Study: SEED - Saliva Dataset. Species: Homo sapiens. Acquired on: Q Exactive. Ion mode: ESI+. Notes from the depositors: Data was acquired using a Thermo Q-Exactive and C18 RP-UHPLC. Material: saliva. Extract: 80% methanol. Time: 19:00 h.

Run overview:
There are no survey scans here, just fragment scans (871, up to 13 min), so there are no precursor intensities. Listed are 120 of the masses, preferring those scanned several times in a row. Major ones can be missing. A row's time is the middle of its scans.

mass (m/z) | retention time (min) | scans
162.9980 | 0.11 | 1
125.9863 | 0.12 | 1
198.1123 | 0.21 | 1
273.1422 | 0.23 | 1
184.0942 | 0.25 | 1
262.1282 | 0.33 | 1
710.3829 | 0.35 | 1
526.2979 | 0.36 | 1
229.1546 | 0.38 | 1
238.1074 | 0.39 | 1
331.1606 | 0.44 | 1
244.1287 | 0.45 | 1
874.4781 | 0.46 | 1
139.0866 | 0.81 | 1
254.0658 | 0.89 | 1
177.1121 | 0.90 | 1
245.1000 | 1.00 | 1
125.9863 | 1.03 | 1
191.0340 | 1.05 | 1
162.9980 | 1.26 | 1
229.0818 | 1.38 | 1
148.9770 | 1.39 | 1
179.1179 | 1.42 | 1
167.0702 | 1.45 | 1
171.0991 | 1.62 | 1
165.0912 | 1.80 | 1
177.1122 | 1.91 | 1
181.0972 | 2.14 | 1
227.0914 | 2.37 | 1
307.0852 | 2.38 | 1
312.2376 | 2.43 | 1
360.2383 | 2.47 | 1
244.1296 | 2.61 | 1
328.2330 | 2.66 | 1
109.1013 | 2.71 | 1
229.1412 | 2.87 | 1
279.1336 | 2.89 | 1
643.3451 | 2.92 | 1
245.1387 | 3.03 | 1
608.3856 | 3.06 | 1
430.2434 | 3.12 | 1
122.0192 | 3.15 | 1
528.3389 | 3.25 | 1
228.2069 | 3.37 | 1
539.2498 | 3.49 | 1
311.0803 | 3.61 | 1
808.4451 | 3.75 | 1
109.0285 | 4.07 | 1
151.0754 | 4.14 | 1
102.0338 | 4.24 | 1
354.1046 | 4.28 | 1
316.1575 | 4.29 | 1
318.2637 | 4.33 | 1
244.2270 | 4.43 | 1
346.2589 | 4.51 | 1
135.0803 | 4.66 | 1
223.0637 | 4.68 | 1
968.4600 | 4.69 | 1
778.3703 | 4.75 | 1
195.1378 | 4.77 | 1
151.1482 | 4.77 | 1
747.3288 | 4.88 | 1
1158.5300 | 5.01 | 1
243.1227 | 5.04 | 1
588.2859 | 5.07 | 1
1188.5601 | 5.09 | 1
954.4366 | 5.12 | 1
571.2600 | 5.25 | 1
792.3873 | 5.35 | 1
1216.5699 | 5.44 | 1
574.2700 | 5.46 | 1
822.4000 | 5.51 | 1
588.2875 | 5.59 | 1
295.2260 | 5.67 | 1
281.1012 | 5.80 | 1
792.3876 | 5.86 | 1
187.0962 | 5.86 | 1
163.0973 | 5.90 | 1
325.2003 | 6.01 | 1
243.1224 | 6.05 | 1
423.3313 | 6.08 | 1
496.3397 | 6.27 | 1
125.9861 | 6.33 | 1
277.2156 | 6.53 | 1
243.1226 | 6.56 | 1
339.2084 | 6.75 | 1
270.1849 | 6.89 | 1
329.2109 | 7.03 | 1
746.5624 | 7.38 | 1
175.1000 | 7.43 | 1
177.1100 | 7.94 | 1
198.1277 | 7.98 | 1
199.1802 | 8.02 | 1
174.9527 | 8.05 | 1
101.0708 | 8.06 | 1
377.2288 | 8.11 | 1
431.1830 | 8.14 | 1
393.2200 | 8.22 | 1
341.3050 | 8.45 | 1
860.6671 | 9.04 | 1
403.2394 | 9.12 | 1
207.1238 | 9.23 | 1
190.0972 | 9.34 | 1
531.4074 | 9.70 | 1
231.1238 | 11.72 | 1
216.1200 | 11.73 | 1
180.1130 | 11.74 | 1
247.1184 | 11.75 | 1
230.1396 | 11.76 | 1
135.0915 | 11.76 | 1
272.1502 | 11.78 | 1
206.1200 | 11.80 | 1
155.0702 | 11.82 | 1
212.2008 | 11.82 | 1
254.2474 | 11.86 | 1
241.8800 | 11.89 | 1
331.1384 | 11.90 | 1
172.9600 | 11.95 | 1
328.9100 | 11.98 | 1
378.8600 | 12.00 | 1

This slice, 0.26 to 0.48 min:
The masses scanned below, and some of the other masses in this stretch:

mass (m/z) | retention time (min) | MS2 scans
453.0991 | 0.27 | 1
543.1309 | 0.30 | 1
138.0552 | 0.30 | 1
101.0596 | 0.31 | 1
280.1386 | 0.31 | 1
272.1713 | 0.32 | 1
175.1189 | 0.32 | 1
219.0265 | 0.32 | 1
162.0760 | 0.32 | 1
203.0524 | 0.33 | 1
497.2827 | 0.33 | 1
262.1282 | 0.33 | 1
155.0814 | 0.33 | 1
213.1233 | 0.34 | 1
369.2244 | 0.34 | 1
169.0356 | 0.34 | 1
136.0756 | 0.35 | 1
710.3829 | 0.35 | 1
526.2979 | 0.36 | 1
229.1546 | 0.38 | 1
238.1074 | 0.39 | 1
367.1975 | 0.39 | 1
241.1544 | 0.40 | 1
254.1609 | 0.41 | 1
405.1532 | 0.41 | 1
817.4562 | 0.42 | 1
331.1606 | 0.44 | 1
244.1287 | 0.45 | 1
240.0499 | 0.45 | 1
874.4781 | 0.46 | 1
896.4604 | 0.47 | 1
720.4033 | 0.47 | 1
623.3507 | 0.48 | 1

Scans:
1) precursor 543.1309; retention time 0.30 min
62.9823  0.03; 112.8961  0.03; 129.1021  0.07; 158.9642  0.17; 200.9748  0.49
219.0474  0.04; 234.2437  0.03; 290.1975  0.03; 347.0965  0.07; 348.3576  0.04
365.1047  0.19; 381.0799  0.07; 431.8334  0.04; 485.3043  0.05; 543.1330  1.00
Mass differences fit C6H10O5 to 381.0799. Small ions: 129.1021 C6H13N2O+. No confident formula. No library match.

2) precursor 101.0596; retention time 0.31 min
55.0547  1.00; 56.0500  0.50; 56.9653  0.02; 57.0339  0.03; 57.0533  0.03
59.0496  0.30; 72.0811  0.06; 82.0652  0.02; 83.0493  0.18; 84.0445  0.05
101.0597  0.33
C5H9O2+; most likely C5H8O2 as [M+H]+. No structure assigned.
Chance of each structure for C5H8O2 [M+H]+: 5-valerolactone, O=C1CCCCO1, p=0.25 | 4-pentenoic acid, C=CCCC(=O)O, p=0.05 | Gamma-Valerolactone, CC1CCC(=O)O1, p=0.05 | Glutaraldehyde, O=CCCCC=O, p=0.03 | none of these, p=0.62
Fragment ions: 55.0547 C4H7+ loss of CH2O2 | 59.0496 C3H7O+ loss of C2H2O | 83.0493 C5H7O+ loss of H2O | 101.0597 C5H9O2+ precursor

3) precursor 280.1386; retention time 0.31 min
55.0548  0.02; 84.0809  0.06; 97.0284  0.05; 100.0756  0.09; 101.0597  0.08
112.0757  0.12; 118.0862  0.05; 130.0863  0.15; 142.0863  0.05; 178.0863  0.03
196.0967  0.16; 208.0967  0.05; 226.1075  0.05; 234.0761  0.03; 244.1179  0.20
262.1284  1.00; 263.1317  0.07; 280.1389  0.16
Level 3: related to the [M+H]+ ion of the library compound, CC(CO)NC(C=O)C(O)C(O)C(O)CO, with +C2H2O (+42.0106 Da). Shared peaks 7, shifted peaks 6. Formula C11H21NO7, [M+H]+. Treat the relationship as a lead only.
Fragment ions: 84.0809 C5H10N+ | 97.0284 C5H5O2+ | 100.0756 C5H10NO+ | 112.0757 C6H10NO+ | 118.0862 C5H12NO2+ | 130.0863 C6H12NO2+ | 142.0863 C7H12NO2+ | 196.0967 C10H14NO3+ | 208.0967 C11H14NO3+ | 226.1075 C11H16NO4+ loss of 3 H2O | 244.1179 C11H18NO5+ loss of 2 H2O | 262.1284 C11H20NO6+ loss of H2O | 280.1389 C11H22NO7+ precursor

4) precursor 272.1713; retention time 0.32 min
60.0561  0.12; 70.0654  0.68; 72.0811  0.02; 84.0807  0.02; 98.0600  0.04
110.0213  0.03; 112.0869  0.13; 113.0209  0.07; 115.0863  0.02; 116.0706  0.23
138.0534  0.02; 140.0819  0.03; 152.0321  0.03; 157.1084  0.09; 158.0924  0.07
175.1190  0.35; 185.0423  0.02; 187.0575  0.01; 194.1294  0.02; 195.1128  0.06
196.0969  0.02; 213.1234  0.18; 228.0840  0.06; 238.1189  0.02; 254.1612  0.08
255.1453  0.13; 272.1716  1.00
C11H22N5O3+; most likely C11H21N5O3 as [M+H]+. No structure assigned. Class: Carboxylic acids and derivatives.
Chance of each structure for C11H21N5O3 [M+H]+: NC(N)=NCCCC(N)C(=O)N1CCCC1C(=O)O, p=0.40 | Prolylarginine, N=C(N)NCCCC(NC(=O)C1CCCN1)C(=O)O, p=0.07 | none of these, p=0.53
Fragment ions: 70.0654 C4H8N+ | 98.0600 C5H8NO+ | 112.0869 C5H10N3+ | 116.0706 C5H10NO2+ | 140.0819 C6H10N3O+ | 157.1084 C6H13N4O+ | 158.0924 C6H12N3O2+ | 175.1190 C6H15N4O2+ loss of C5H7NO | 195.1128 C10H15N2O2+ loss of CH7N3O | 213.1234 C10H17N2O3+ loss of CH5N3 | 254.1612 C11H20N5O2+ loss of H2O | 255.1453 C11H19N4O3+ loss of NH3 | 272.1716 C11H22N5O3+ precursor

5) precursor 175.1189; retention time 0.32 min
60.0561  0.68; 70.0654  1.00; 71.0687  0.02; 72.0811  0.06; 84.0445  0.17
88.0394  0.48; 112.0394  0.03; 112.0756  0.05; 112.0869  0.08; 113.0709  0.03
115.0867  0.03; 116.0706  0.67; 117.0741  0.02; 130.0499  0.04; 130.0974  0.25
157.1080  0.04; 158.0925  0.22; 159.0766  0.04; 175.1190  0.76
Level 2: Arginine | C6H14N4O2 | [M+H]+ | N=C(N)NCCCC(N)C(=O)O. Compound class: Organic acids and derivatives / Carboxylic acids and derivatives.
Fragment ions: 70.0654 C4H8N+ | 72.0811 C4H10N+ | 112.0869 C5H10N3+ loss of CH5NO2 | 113.0709 C5H9N2O+ loss of CH6N2O | 115.0867 C5H11N2O+ loss of CH4N2O | 116.0706 C5H10NO2+ from *CCCC(N)C(=O)O | 130.0974 C5H12N3O+ loss of CH3NO | 157.1080 C6H13N4O+ loss of H2O | 158.0925 C6H12N3O2+ loss of NH3 | 175.1190 C6H15N4O2+ precursor

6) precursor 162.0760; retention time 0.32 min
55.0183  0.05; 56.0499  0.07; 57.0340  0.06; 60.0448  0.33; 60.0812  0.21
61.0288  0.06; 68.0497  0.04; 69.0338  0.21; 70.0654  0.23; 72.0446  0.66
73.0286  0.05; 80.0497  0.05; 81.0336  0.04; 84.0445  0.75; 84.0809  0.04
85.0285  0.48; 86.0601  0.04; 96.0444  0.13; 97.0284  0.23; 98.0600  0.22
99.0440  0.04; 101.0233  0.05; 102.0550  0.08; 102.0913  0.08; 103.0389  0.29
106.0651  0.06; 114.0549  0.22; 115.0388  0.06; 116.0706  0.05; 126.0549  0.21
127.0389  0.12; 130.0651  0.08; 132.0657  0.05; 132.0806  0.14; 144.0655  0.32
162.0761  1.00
Ion formula C6H12NO4+; adduct and structure open. Class: Organooxygen compounds.
Fragment ions: 55.0183 C3H3O+ | 56.0499 C3H6N+ | 57.0340 C3H5O+ | 60.0448 C2H6NO+ | 60.0812 C3H10N+ | 61.0288 C2H5O2+ | 68.0497 C4H6N+ loss of C2H6O4 | 69.0338 C4H5O+ loss of C2H7NO3 | 70.0654 C4H8N+ loss of C2H4O4 | 72.0446 C3H6NO+ loss of C3H6O3 | 73.0286 C3H5O2+ loss of C3H7NO2 | 80.0497 C5H6N+ | 81.0336 C5H5O+ | 84.0445 C4H6NO+ loss of C2H6O3 | 84.0809 C5H10N+ loss of CH2O4 | 85.0285 C4H5O2+ loss of C2H7NO2 | 86.0601 C4H8NO+ loss of C2H4O3 | 96.0444 C5H6NO+ | 97.0284 C5H5O2+ | 98.0600 C5H8NO+ loss of CH2O2 + H2O | 99.0440 C5H7O2+ loss of CH5NO2 | 101.0233 C4H5O3+ loss of C2H7NO | 102.0550 C4H8NO2+ loss of C2H4O2 | 103.0389 C4H7O3+ loss of C2H5NO | 114.0549 C5H8NO2+ loss of CH4O2 | 115.0388 C5H7O3+ loss of CH5NO | 116.0706 C5H10NO2+ loss of CH2O2 | 126.0549 C6H8NO2+ loss of 2 H2O | 127.0389 C6H7O3+ loss of H2O + NH3 | 132.0657 C5H10NO3+ loss of CH2O | 144.0655 C6H10NO3+ loss of H2O | 162.0761 C6H12NO4+ precursor

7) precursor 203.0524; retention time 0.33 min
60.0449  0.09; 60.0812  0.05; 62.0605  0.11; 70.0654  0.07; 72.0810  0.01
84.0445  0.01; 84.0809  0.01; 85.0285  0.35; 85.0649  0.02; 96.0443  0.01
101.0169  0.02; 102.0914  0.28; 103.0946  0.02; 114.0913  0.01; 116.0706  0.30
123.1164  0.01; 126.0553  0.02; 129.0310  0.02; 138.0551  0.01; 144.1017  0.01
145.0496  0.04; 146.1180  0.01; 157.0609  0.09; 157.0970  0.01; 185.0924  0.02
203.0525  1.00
Small ions: 157.0609 C6H9N2O3+. No confident formula. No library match.

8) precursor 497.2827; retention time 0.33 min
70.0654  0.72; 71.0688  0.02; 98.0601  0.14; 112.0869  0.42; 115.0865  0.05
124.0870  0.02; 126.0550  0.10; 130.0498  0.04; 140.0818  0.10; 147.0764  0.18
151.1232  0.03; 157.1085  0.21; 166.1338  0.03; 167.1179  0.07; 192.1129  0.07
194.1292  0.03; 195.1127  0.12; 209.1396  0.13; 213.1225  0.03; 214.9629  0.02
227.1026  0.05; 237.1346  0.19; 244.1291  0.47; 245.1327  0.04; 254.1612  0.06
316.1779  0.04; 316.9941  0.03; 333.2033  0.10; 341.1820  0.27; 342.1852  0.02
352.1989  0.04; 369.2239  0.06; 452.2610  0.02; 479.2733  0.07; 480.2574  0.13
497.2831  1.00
C21H37N8O6+; most likely C21H36N8O6 as [M+H]+. No structure assigned. Class: Polypeptides.
Fragment ions: 70.0654 C4H8N+ | 98.0601 C5H8NO+ | 112.0869 C5H10N3+ | 115.0865 C5H11N2O+ | 126.0550 C6H8NO2+ | 130.0498 C5H8NO3+ | 140.0818 C6H10N3O+ | 147.0764 C5H11N2O3+ | 157.1085 C6H13N4O+ | 166.1338 C9H16N3+ | 167.1179 C9H15N2O+ | 192.1129 C10H14N3O+ | 195.1127 C10H15N2O2+ | 209.1396 C10H17N4O+ | 227.1026 C10H15N2O4+ | 237.1346 C11H17N4O2+ | 244.1291 C10H18N3O4+ | 254.1612 C11H20N5O2+ | 316.1779 C16H22N5O2+ | 341.1820 C15H25N4O5+ | 352.1989 C16H26N5O4+ | 369.2239 C16H29N6O4+ | 479.2733 C21H35N8O5+ loss of H2O | 480.2574 C21H34N7O6+ loss of NH3 | 497.2831 C21H37N8O6+ precursor

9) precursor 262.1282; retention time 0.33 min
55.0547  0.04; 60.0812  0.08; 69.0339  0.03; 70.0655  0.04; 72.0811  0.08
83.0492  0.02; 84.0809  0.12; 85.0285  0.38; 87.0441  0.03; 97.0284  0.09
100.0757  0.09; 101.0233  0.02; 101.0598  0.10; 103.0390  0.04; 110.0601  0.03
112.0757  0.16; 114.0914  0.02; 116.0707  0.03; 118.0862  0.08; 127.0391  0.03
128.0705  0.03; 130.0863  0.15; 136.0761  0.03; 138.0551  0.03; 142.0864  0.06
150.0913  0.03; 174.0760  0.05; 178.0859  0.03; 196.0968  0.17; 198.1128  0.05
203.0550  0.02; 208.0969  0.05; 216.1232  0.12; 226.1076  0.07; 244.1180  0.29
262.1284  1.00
Elutes with scan 3, and together they fit one molecule, C11H21NO7, as [M+H]+ there and [M+H-H2O]+ here. Without that clue: Level 3: CAR 4:1;O2 | C11H19NO6 | [M+H]+.
Fragment ions: 55.0547 C4H7+ | 60.0812 C3H10N+ | 69.0339 C4H5O+ | 70.0655 C4H8N+ | 72.0811 C4H10N+ | 83.0492 C5H7O+ | 84.0809 C5H10N+ | 85.0285 C4H5O2+ | 87.0441 C4H7O2+ | 97.0284 C5H5O2+ | 100.0757 C5H10NO+ | 101.0233 C4H5O3+ | 101.0598 C5H9O2+ | 103.0390 C4H7O3+ | 110.0601 C6H8NO+ | 112.0757 C6H10NO+ | 114.0914 C6H12NO+ | 116.0707 C5H10NO2+ | 118.0862 C5H12NO2+ | 127.0391 C6H7O3+ | 128.0705 C6H10NO2+ | 130.0863 C6H12NO2+ | 136.0761 C8H10NO+ | 138.0551 C7H8NO2+ | 142.0864 C7H12NO2+ | 150.0913 C9H12NO+ | 174.0760 C7H12NO4+ loss of C4H8O2 | 178.0859 C10H12NO2+ | 196.0968 C10H14NO3+ | 198.1128 C10H16NO3+ loss of CH2O2 + H2O | 203.0550 C8H11O6+ loss of C3H9N | 208.0969 C11H14NO3+ loss of 3 H2O | 216.1232 C10H18NO4+ loss of CH2O2 | 226.1076 C11H16NO4+ loss of 2 H2O | 244.1180 C11H18NO5+ loss of H2O | 262.1284 C11H20NO6+ precursor

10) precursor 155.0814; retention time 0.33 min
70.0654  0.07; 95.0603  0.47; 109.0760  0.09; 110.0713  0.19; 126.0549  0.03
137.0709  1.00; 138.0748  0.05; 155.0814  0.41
Ion formula C7H11N2O2+; adduct and structure open.
Fragment ions: 70.0654 C4H8N+ loss of C3H3NO2 | 95.0603 C5H7N2+ loss of C2H4O2 | 109.0760 C6H9N2+ loss of CH2O2 | 137.0709 C7H9N2O+ loss of H2O | 155.0814 C7H11N2O2+ precursor

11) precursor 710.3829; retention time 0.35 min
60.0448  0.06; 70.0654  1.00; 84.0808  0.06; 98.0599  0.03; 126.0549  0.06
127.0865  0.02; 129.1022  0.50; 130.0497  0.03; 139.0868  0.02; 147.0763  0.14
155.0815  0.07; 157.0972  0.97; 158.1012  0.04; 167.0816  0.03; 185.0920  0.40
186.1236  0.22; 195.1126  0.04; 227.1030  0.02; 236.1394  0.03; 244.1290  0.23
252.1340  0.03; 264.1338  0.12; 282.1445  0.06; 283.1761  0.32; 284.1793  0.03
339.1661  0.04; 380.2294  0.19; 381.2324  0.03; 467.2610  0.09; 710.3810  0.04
C31H52N9O10+; most likely C31H51N9O10 as [M+H]+. No structure assigned. Class: Polypeptides.
Chance of each structure for C31H51N9O10 [M+H]+: NCCCCC(NC(=O)CNC(=O)C1CCCN1C(=O)C1CCCN1C(=O)C(N)CO)C(=O)N1CCCC1C(=O)NC(CCC(N)=O)C(=O)O (in silico), p=0.13 | none of these, p=0.87
Fragment ions: 60.0448 C2H6NO+ | 70.0654 C4H8N+ | 84.0808 C5H10N+ | 126.0549 C6H8NO2+ | 129.1022 C6H13N2O+ | 147.0763 C5H11N2O3+ | 155.0815 C7H11N2O2+ | 157.0972 C7H13N2O2+ | 185.0920 C8H13N2O3+ | 186.1236 C8H16N3O2+ | 244.1290 C10H18N3O4+ | 264.1338 C13H18N3O3+ | 282.1445 C13H20N3O4+ | 710.3810 C31H52N9O10+ precursor

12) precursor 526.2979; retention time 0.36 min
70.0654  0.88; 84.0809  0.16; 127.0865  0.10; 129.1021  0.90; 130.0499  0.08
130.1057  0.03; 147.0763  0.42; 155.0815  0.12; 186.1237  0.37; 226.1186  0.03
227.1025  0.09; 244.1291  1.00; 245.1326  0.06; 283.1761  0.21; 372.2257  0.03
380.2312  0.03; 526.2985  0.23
C23H40N7O7+; most likely C23H39N7O7 as [M+H]+. No structure assigned. Class: Polypeptides.
Chance of each structure for C23H39N7O7 [M+H]+: NCCCCC(NC(=O)CNC(=O)C1CCCN1)C(=O)N1CCCC1C(=O)NC(CCC(N)=O)C(=O)O (in silico), p=0.17 | NCCCCC(NC(=O)C1CCCN1C(=O)CN)C(=O)N1CCCC1C(=O)NC(CCC(N)=O)C(=O)O (in silico), p=0.03 | none of these, p=0.80
Fragment ions: 70.0654 C4H8N+ | 84.0809 C5H10N+ | 127.0865 C6H11N2O+ | 129.1021 C6H13N2O+ | 130.0499 C5H8NO3+ | 147.0763 C5H11N2O3+ | 155.0815 C7H11N2O2+ | 186.1237 C8H16N3O2+ | 227.1025 C10H15N2O4+ | 244.1291 C10H18N3O4+ | 526.2985 C23H40N7O7+ precursor

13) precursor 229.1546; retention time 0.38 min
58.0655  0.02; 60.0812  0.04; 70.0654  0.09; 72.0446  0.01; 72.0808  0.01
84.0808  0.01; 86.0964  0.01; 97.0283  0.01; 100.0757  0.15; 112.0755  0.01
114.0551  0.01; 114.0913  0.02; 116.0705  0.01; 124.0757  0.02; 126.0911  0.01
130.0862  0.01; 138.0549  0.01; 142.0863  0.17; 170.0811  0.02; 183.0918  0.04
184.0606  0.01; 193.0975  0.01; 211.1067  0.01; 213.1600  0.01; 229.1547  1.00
Ion formula C11H21N2O3+; adduct and structure open. Class: Carboxylic acids and derivatives. Possibly formed in the source.
Fragment ions: 58.0655 C3H8N+ | 60.0812 C3H10N+ | 70.0654 C4H8N+ | 72.0808 C4H10N+ | 84.0808 C5H10N+ | 86.0964 C5H12N+ | 97.0283 C5H5O2+ | 100.0757 C5H10NO+ | 114.0551 C5H8NO2+ | 114.0913 C6H12NO+ | 124.0757 C7H10NO+ | 130.0862 C6H12NO2+ loss of C5H9NO | 142.0863 C7H12NO2+ loss of C4H9NO | 170.0811 C8H12NO3+ loss of C3H9N | 229.1547 C11H21N2O3+ precursor

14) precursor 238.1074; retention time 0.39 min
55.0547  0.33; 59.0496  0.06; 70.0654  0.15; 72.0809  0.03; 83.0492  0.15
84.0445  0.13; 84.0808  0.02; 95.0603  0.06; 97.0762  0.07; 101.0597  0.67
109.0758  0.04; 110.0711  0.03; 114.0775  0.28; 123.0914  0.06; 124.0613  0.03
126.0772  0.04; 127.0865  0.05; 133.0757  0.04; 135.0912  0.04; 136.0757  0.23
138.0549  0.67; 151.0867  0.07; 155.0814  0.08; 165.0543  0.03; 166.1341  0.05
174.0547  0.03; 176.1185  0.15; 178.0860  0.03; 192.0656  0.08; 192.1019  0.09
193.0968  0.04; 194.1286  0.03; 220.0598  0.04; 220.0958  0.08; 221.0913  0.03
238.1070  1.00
C12H16NO4+; most likely C12H15NO4 as [M+H]+. No structure assigned.
Fragment ions: 55.0547 C4H7+ | 59.0496 C3H7O+ | 70.0654 C4H8N+ | 72.0809 C4H10N+ | 83.0492 C5H7O+ | 84.0445 C4H6NO+ | 101.0597 C5H9O2+ | 124.0613 C3H10NO4+ | 136.0757 C8H10NO+ | 138.0549 C7H8NO2+ | 165.0543 C9H9O3+ loss of C3H7NO | 174.0547 C10H8NO2+ | 192.0656 C10H10NO3+ loss of C2H6O | 192.1019 C11H14NO2+ loss of CH2O2 | 238.1070 C12H16NO4+ precursor

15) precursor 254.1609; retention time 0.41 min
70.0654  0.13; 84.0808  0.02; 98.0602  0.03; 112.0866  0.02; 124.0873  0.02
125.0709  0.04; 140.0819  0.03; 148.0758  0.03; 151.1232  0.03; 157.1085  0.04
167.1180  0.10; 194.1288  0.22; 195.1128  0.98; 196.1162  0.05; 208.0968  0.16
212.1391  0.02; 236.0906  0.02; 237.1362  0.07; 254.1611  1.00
Ion formula C11H20N5O2+; adduct and structure open. Class: Carboxylic acids and derivatives.
Fragment ions: 70.0654 C4H8N+ | 167.1180 C9H15N2O+ loss of C2H5N3O | 194.1288 C10H16N3O+ loss of CH4N2O | 195.1128 C10H15N2O2+ loss of CH5N3 | 254.1611 C11H20N5O2+ precursor

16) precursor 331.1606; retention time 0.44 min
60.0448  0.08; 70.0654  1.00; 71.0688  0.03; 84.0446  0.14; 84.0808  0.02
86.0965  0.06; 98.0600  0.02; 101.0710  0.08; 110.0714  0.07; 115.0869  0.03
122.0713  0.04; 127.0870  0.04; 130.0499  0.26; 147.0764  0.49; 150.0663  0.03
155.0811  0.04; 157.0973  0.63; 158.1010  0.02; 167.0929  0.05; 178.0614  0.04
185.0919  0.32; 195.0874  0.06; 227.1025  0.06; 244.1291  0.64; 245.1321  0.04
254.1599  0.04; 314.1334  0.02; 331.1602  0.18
C13H23N4O6+; most likely C13H22N4O6 as [M+H]+. No structure assigned. Class: Polypeptides.
Chance of each structure for C13H22N4O6 [M+H]+: Ser-Pro-Gln, NC(=O)CCC(NC(=O)C1CCCN1C(=O)C(N)CO)C(=O)O, p=0.49 | none of these, p=0.51
Fragment ions: 60.0448 C2H6NO+ | 70.0654 C4H8N+ | 84.0446 C4H6NO+ | 86.0965 C5H12N+ | 101.0710 C4H9N2O+ | 110.0714 C5H8N3+ | 127.0870 C6H11N2O+ | 130.0499 C5H8NO3+ | 147.0764 C5H11N2O3+ | 157.0973 C7H13N2O2+ | 167.0929 C7H11N4O+ | 185.0919 C8H13N2O3+ | 227.1025 C10H15N2O4+ | 244.1291 C10H18N3O4+ loss of C3H5NO2 | 331.1602 C13H23N4O6+ precursor

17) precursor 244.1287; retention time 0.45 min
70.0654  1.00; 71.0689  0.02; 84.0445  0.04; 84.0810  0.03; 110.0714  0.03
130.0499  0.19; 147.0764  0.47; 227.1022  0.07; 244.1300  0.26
Ion formula C10H18N3O4+; adduct and structure open. Class: Carboxylic acids and derivatives.
Fragment ions: 70.0654 C4H8N+ | 130.0499 C5H8NO3+ | 147.0764 C5H11N2O3+ loss of C5H7NO | 227.1022 C10H15N2O4+ loss of NH3 | 244.1300 C10H18N3O4+ precursor

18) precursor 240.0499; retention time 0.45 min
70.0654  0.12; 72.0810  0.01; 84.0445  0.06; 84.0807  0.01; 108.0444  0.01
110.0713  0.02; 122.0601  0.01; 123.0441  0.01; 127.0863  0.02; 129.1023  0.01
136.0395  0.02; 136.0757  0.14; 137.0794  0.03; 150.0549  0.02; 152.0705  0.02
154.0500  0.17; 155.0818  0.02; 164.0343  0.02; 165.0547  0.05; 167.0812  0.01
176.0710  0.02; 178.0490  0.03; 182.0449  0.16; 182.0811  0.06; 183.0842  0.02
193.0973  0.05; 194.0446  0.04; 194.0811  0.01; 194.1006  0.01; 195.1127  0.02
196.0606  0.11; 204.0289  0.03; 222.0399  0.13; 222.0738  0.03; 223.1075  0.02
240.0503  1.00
C10H10NO6+; most likely C10H9NO6 as [M+H]+. No structure assigned.
Fragment ions: 84.0445 C4H6NO+ | 108.0444 C6H6NO+ | 122.0601 C7H8NO+ | 123.0441 C7H7O2+ | 136.0395 C7H6NO2+ | 150.0549 C8H8NO2+ loss of C2H2O4 | 152.0705 C8H10NO2+ loss of C2O4 | 154.0500 C7H8NO3+ loss of C3H2O3 | 164.0343 C8H6NO3+ loss of C2H4O3 | 165.0547 C9H9O3+ loss of CHNO3 | 178.0490 C9H8NO3+ loss of CH2O3 | 182.0449 C8H8NO4+ loss of C2H2O2 | 194.0446 C9H8NO4+ loss of CH2O2 | 196.0606 C9H10NO4+ loss of CO2 | 204.0289 C10H6NO4+ loss of 2 H2O | 222.0399 C10H8NO5+ loss of H2O | 240.0503 C10H10NO6+ precursor

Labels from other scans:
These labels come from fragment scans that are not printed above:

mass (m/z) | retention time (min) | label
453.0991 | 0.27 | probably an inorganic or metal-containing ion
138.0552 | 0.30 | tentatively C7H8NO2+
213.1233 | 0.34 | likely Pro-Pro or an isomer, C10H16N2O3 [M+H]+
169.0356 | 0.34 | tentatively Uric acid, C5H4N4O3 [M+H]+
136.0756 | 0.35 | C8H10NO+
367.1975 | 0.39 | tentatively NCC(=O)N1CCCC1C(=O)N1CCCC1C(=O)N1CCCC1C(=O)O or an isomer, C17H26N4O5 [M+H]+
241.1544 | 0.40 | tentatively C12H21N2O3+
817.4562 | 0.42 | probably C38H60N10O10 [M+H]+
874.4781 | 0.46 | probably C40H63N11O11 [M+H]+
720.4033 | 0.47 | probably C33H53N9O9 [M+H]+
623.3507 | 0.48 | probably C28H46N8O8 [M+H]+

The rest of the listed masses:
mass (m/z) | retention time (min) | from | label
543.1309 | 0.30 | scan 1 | no label
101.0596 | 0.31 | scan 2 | probably C5H8O2 [M+H]+
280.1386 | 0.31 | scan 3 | probably C11H21NO7 [M+H]+
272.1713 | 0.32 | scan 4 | probably C11H21N5O3 [M+H]+
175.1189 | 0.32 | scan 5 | putatively Arginine, C6H14N4O2 [M+H]+
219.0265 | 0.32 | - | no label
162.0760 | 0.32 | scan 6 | C6H12NO4+
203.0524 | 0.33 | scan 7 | no label
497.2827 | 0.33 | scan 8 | probably C21H36N8O6 [M+H]+
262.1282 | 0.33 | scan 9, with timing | CAR 4:1;O2, C11H19NO6 [M+H]+, though it may just be [M+H-H2O]+ of the molecule that gives 280.1386 (C11H21NO7)
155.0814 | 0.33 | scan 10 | C7H11N2O2+
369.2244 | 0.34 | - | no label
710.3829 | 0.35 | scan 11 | probably C31H51N9O10 [M+H]+
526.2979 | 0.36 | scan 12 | probably C23H39N7O7 [M+H]+
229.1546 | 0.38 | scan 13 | C11H21N2O3+
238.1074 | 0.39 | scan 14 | probably C12H15NO4 [M+H]+
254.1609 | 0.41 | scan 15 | C11H20N5O2+
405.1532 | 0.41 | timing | probably [M+K]+ of the molecule that gives 367.1975 (tentatively NCC(=O)N1CCCC1C(=O)N1CCCC1C(=O)N1CCCC1C(=O)O or an isomer)
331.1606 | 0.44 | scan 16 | probably C13H22N4O6 [M+H]+
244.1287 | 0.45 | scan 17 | C10H18N3O4+
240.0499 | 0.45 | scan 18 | probably C10H9NO6 [M+H]+
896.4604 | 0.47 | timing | probably [M+Na]+ of the molecule that gives 874.4781 (C40H63N11O11)

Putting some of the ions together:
- At 0.39 min, 2 masses probably come from one molecule, tentatively NCC(=O)N1CCCC1C(=O)N1CCCC1C(=O)N1CCCC1C(=O)O or an isomer (C17H26N4O5): 367.1975 [M+H]+ and 405.1532 [M+K]+.
- At 0.46 min, 2 masses probably come from one molecule, C40H63N11O11: 874.4781 [M+H]+ and 896.4604 [M+Na]+.